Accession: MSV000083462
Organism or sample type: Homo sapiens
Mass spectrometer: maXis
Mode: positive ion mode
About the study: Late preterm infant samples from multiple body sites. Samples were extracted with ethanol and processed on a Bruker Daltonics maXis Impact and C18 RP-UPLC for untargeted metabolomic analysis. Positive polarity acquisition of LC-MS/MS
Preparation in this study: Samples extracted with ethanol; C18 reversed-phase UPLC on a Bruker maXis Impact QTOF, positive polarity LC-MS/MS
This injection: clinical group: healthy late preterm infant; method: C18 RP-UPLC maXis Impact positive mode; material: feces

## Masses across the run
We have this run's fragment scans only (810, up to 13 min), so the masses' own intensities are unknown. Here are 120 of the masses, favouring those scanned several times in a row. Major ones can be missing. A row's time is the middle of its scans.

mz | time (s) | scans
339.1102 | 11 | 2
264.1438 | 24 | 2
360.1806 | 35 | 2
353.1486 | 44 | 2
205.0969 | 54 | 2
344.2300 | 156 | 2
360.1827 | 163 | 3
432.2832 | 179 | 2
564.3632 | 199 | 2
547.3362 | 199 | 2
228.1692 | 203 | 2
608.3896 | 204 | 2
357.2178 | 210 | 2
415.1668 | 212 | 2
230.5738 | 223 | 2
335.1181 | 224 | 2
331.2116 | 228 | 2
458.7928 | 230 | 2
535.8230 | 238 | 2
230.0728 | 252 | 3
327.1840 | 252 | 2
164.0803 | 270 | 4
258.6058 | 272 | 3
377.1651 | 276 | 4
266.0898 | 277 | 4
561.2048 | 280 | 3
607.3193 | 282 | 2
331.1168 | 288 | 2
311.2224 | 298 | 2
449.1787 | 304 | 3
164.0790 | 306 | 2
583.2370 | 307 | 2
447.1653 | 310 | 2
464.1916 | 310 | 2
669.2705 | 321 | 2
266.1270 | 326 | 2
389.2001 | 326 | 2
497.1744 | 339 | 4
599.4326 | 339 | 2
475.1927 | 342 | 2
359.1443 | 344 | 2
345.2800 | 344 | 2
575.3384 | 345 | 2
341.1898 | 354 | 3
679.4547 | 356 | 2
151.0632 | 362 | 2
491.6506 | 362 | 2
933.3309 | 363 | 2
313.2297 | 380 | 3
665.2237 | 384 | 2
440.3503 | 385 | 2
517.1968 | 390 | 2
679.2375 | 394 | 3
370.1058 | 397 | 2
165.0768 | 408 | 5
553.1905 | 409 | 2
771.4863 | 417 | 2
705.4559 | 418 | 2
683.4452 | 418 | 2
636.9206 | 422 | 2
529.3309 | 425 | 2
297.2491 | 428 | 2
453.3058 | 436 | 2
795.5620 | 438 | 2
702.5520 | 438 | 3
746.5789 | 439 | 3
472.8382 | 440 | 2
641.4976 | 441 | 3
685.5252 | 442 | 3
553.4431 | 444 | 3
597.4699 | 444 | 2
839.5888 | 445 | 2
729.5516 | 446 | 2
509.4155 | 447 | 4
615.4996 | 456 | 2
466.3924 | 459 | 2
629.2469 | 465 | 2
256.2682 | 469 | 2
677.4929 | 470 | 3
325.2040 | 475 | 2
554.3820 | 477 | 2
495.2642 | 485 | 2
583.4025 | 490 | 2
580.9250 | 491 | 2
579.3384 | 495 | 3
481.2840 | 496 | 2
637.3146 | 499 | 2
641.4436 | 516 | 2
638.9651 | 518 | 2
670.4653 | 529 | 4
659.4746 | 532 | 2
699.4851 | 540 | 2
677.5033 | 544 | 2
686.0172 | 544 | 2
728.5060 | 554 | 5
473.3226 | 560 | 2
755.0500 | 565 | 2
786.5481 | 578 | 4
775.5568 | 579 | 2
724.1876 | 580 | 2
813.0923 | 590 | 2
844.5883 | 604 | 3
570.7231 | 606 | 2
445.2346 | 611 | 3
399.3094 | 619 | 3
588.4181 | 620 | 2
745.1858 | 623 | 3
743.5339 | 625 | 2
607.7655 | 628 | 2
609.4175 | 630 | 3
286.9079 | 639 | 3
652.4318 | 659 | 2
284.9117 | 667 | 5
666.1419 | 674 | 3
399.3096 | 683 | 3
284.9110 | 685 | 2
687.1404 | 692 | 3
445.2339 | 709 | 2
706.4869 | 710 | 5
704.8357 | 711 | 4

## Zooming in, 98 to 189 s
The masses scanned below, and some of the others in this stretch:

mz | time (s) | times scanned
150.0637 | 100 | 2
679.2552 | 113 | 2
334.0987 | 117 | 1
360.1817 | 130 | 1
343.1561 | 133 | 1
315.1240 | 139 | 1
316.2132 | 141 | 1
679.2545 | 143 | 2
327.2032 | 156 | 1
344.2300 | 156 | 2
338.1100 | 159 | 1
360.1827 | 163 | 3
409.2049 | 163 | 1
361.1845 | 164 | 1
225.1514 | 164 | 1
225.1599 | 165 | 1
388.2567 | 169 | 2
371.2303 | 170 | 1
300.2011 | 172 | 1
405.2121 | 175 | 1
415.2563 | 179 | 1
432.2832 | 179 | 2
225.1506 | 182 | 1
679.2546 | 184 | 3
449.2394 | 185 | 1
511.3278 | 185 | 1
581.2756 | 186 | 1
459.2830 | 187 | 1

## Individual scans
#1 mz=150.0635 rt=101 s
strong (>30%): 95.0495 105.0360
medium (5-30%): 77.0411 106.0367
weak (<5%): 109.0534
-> Ion formula C9H9O2+; adduct and structure open. The selected precursor is its M+1 isotope peak.

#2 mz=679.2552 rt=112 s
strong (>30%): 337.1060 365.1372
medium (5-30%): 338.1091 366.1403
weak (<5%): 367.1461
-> Ranked ion formulas (unconfirmed): C40H39O10+, score 0.19.

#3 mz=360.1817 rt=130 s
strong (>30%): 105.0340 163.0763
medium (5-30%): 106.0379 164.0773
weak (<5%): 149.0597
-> Tentatively Di(propylene glycol) dibenzoate, CC(COCC(C)OC(=O)c1ccccc1)OC(=O)c1ccccc1 (C20H22O5, [M+NH4]+). Estimated probability 0.63. Class: Benzene and substituted derivatives.
Fragment ions: 163.0763 C10H11O2+ | 105.0340 C7H5O+
Chance of each structure for C20H22O5 [M+NH4]+: Di(propylene glycol) dibenzoate, CC(COCC(C)OC(=O)c1ccccc1)OC(=O)c1ccccc1 (0.63) | 2-(2-benzoyloxypropoxy)propyl benzoate, CC(COC(=O)c1ccccc1)OCC(C)OC(=O)c1ccccc1 (0.14) | 2-(1-benzoyloxypropan-2-yloxy)propyl benzoate, CC(COC(=O)c1ccccc1)OC(C)COC(=O)c1ccccc1 (0.06) | 3-(3-benzoyloxypropoxy)propyl benzoate, O=C(OCCCOCCCOC(=O)c1ccccc1)c1ccccc1 (0.04) | none of these (0.13)

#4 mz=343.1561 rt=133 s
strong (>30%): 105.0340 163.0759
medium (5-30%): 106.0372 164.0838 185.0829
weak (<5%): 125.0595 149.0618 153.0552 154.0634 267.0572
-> Tentatively Di(propylene glycol) dibenzoate, CC(COCC(C)OC(=O)c1ccccc1)OC(=O)c1ccccc1 (C20H22O5, [M+H]+). Estimated probability 0.60. Class: Benzene and substituted derivatives.
Fragment ions: 185.0829 C9H13O4+ | 163.0759 C10H11O2+ | 153.0552 C8H9O3+ | 105.0340 C7H5O+
Chance of each structure for C20H22O5 [M+H]+: Di(propylene glycol) dibenzoate, CC(COCC(C)OC(=O)c1ccccc1)OC(=O)c1ccccc1 (0.60) | 2-(2-benzoyloxypropoxy)propyl benzoate, CC(COC(=O)c1ccccc1)OCC(C)OC(=O)c1ccccc1 (0.11) | 3-(3-benzoyloxypropoxy)propyl benzoate, O=C(OCCCOCCCOC(=O)c1ccccc1)c1ccccc1 (0.10) | 2-(1-benzoyloxypropan-2-yloxy)propyl benzoate, CC(COC(=O)c1ccccc1)OC(C)COC(=O)c1ccccc1 (0.09) | none of these (0.10)

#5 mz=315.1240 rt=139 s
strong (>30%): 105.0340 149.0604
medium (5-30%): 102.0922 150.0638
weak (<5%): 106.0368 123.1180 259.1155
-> Tentatively Diethylene glycol dibenzoate, O=C(OCCOCCOC(=O)c1ccccc1)c1ccccc1 (C18H18O5, [M+H]+). Estimated probability 0.56.
Fragment ions: 149.0604 C9H9O2+ | 105.0340 C7H5O+
Chance of each structure for C18H18O5 [M+H]+: Diethylene glycol dibenzoate, O=C(OCCOCCOC(=O)c1ccccc1)c1ccccc1 (0.56) | none of these (0.44)

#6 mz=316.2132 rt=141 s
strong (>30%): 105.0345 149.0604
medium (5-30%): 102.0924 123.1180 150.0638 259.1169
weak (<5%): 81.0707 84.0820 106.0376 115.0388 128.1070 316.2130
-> Likely formula C16H29NO5 ([M+H]+, ion C16H30NO5+). A better scan would help confirm this. Estimated probability 0.85.
Fragment ions: 316.2130 C16H30NO5+ precursor | 149.0604 C9H9O2+ | 123.1180 C9H15+ | 105.0345 C7H5O+ | 102.0924 C5H12NO+
Chance of each structure for C16H29NO5 [M+H]+: COC(=O)CCC(=O)OCCN1C(C)(C)CC(O)CC1(C)C (0.09) | CC1(C)CC(OC(=O)CCCC(=O)O)CC(C)(C)N1CCO (in silico) (0.03) | none of these (0.88)

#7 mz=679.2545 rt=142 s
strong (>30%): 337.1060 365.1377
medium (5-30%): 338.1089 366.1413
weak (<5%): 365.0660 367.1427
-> Ranked ion formulas (unconfirmed): C40H39O10+, score 0.18.

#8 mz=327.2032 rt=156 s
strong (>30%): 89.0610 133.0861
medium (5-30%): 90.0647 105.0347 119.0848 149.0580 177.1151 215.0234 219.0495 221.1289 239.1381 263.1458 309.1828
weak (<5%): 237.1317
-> C14H30O8, seen as [M+H]+; assigned to heptaethylene glycol, OCCOCCOCCOCCOCCOCCOCCO. Estimated probability 0.94.
Fragment ions: 237.1317 C10H21O6+ from *OCCOCCOCCOCCOCCO | 133.0861 C6H13O3+ from *CCOCCOCCO | 119.0848 C9H11+ | 105.0347 C7H5O+ | 89.0610 C4H9O2+ from *CCOCCO
Chance of each structure for C14H30O8 [M+H]+: heptaethylene glycol, OCCOCCOCCOCCOCCOCCOCCO (0.94) | none of these (0.06)

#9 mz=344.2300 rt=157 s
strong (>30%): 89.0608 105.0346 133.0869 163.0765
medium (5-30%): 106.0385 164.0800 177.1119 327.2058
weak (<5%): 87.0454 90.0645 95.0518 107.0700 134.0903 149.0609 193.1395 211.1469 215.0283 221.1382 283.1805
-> Elutes with scan 8, and together they fit one molecule, C14H30O8, as [M+H]+ there and [M+NH4]+ here. Likely heptaethylene glycol, OCCOCCOCCOCCOCCOCCOCCO (C14H30O8, [M+NH4]+). Estimated probability 0.88.
Fragment ions: 327.2058 C14H31O8+ loss of NH3 | 177.1119 C8H17O4+ from *CCOCCOCCOCCO | 163.0765 C10H11O2+ | 133.0869 C6H13O3+ from *CCOCCOCCO | 105.0346 C7H5O+ | 89.0608 C4H9O2+ from *CCOCCO
Chance of each structure for C14H30O8 [M+NH4]+: heptaethylene glycol, OCCOCCOCCOCCOCCOCCOCCO (0.88) | none of these (0.12)

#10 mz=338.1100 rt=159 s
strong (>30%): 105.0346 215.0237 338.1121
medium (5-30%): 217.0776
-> Tentatively Diethylene glycol dibenzoate, O=C(OCCOCCOC(=O)c1ccccc1)c1ccccc1 (C18H18O5, [M+Na]+). The selected precursor is its M+1 isotope peak. Estimated probability 0.58.

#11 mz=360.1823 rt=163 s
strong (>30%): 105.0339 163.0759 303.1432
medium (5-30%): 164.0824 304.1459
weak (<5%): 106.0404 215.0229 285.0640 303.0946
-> Tentative composition C20H26NO5+. Estimated probability 0.77.
Fragment ions: 163.0759 C10H11O2+ | 105.0339 C7H5O+

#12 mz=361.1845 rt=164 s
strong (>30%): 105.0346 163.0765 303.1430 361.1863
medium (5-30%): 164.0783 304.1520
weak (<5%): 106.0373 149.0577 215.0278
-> Tentative composition C20H26NO5+. The selected precursor is its M+1 isotope peak. Estimated probability 0.72.

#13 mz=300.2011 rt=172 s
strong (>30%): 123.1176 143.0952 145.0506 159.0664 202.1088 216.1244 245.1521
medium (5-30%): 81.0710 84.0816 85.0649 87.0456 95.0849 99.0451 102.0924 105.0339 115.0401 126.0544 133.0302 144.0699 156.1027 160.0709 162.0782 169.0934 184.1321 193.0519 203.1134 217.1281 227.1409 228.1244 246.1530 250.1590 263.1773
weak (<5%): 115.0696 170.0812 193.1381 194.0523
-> Low-mass fragments fit 123.1176 C9H15+, 87.0456 C4H7O2+, 84.0816 C5H10N+, 81.0710 C6H9+. Commonly read as 84.0816 (lysine or pipecolate immonium), though other structures fit.

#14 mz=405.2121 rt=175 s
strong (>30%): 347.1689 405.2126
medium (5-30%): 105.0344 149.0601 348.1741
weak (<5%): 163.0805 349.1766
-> Tentative composition C17H34NaO9+. This ion alone may not settle the call. Estimated probability 0.57.
Fragment ions: 405.2126 C17H34NaO9+ precursor | 149.0601 C9H9O2+ | 105.0344 C7H5O+

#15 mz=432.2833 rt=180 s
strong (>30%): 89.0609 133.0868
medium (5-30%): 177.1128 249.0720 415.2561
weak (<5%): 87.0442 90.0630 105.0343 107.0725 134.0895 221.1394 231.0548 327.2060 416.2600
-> Likely Nonaethylene glycol, OCCOCCOCCOCCOCCOCCOCCOCCOCCO (C18H38O10, [M+NH4]+). Estimated probability 0.87.
Fragment ions: 415.2561 C18H39O10+ loss of NH3 | 177.1128 C8H17O4+ from *CCOCCOCCOCCO | 133.0868 C6H13O3+ from *CCOCCOCCO | 89.0609 C4H9O2+ from *CCOCCO | 87.0442 C4H7O2+
Chance of each structure for C18H38O10 [M+NH4]+: Nonaethylene glycol, OCCOCCOCCOCCOCCOCCOCCOCCOCCO (0.87) | none of these (0.13)

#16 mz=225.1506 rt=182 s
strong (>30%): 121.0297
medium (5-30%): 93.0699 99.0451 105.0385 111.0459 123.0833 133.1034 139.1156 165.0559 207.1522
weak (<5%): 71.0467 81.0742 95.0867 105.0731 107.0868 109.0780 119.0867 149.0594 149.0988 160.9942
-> Tentative composition C13H21O3+. A better scan would help confirm this. Estimated probability 0.71.
Fragment ions: 121.0297 C7H5O2+ | 119.0867 C9H11+ | 111.0459 C6H7O2+ | 107.0868 C8H11+ | 99.0451 C5H7O2+ | 95.0867 C7H11+ | 93.0699 C7H9+

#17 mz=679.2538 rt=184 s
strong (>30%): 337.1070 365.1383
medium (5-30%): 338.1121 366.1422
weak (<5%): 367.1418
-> Ranked ion formulas (unconfirmed): C40H39O10+, score 0.16.

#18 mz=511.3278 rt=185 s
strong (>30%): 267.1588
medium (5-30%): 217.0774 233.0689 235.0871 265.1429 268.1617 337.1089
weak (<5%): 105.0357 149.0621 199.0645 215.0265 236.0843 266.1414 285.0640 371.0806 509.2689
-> Ion formula C26H48NaO8+; adduct and structure open. A better scan would help confirm this. Estimated probability 0.95.

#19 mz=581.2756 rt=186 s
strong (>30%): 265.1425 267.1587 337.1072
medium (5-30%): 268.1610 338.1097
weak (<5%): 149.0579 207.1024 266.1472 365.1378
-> Likely formula C31H42O9 ([M+Na]+, ion C31H42NaO9+). A better scan would help confirm this. Estimated probability 0.72.

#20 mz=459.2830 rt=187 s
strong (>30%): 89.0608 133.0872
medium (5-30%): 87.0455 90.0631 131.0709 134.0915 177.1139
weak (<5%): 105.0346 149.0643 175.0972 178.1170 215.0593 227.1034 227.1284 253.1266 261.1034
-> Likely decaethylene glycol, OCCOCCOCCOCCOCCOCCOCCOCCOCCOCCO (C20H42O11, [M+H]+). Estimated probability 0.86.
Fragment ions: 177.1139 C8H17O4+ from *CCOCCOCCOCCO | 133.0872 C6H13O3+ from *CCOCCOCCO | 131.0709 C6H11O3+ | 89.0608 C4H9O2+ from *CCOCCO | 87.0455 C4H7O2+
Chance of each structure for C20H42O11 [M+H]+: decaethylene glycol, OCCOCCOCCOCCOCCOCCOCCOCCOCCOCCO (0.86) | none of these (0.14)

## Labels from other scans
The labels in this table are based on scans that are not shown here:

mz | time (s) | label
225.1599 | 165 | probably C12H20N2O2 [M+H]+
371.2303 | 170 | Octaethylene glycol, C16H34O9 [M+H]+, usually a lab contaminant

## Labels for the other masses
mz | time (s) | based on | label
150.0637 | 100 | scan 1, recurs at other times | perhaps an isotope peak of C9H9O2+ (perhaps background, or a peak's tail)
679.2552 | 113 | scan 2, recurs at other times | unknown (perhaps background, or a peak's tail)
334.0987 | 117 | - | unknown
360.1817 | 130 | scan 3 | tentatively Di(propylene glycol) dibenzoate, C20H22O5 [M+NH4]+, usually a lab contaminant
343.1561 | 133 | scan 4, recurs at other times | tentatively Di(propylene glycol) dibenzoate, C20H22O5 [M+H]+, usually a lab contaminant (perhaps background, or a peak's tail)
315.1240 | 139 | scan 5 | tentatively Diethylene glycol dibenzoate, C18H18O5 [M+H]+, usually a lab contaminant
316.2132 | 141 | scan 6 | probably C16H29NO5 [M+H]+
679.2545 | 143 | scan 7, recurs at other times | unknown (perhaps background, or a peak's tail)
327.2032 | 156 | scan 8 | heptaethylene glycol, C14H30O8 [M+H]+, usually a lab contaminant
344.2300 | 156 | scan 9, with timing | probably [M+NH4]+ of the molecule that gives 327.2032 (heptaethylene glycol), usually a lab contaminant
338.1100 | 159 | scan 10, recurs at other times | perhaps an isotope peak of C18H18NaO5+ (perhaps background, or a peak's tail)
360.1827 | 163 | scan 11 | tentatively C20H26NO5+
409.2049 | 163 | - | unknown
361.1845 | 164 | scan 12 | perhaps an isotope peak of C20H26NO5+
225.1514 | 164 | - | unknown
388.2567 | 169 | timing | probably [M+NH4]+ of the molecule that gives 371.2303 (Octaethylene glycol), usually a lab contaminant
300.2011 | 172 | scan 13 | unknown
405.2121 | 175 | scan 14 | tentatively C17H34NaO9+
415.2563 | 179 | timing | probably [M+H]+ of the molecule that gives 432.2832 (likely Nonaethylene glycol), usually a lab contaminant
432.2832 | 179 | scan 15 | likely Nonaethylene glycol, C18H38O10 [M+NH4]+, usually a lab contaminant
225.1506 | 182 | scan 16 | tentatively C13H21O3+
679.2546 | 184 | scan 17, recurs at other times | unknown (perhaps background, or a peak's tail)
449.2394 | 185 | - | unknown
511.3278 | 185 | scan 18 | probably C26H48NaO8+
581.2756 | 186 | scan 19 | probably C31H42O9 [M+Na]+
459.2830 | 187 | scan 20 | likely decaethylene glycol, C20H42O11 [M+H]+, usually a lab contaminant

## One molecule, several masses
- At 156 s, 2 masses probably come from one molecule, heptaethylene glycol (C14H30O8), usually a lab contaminant: 327.2032 [M+H]+ and 344.2300 [M+NH4]+.
- At 170 s, 2 masses probably come from one molecule, Octaethylene glycol (C16H34O9), usually a lab contaminant: 371.2303 [M+H]+ and 388.2567 [M+NH4]+.
- At 179 s, 2 masses probably come from one molecule, likely Nonaethylene glycol (C18H38O10), usually a lab contaminant: 432.2832 [M+NH4]+ and 415.2563 [M+H]+.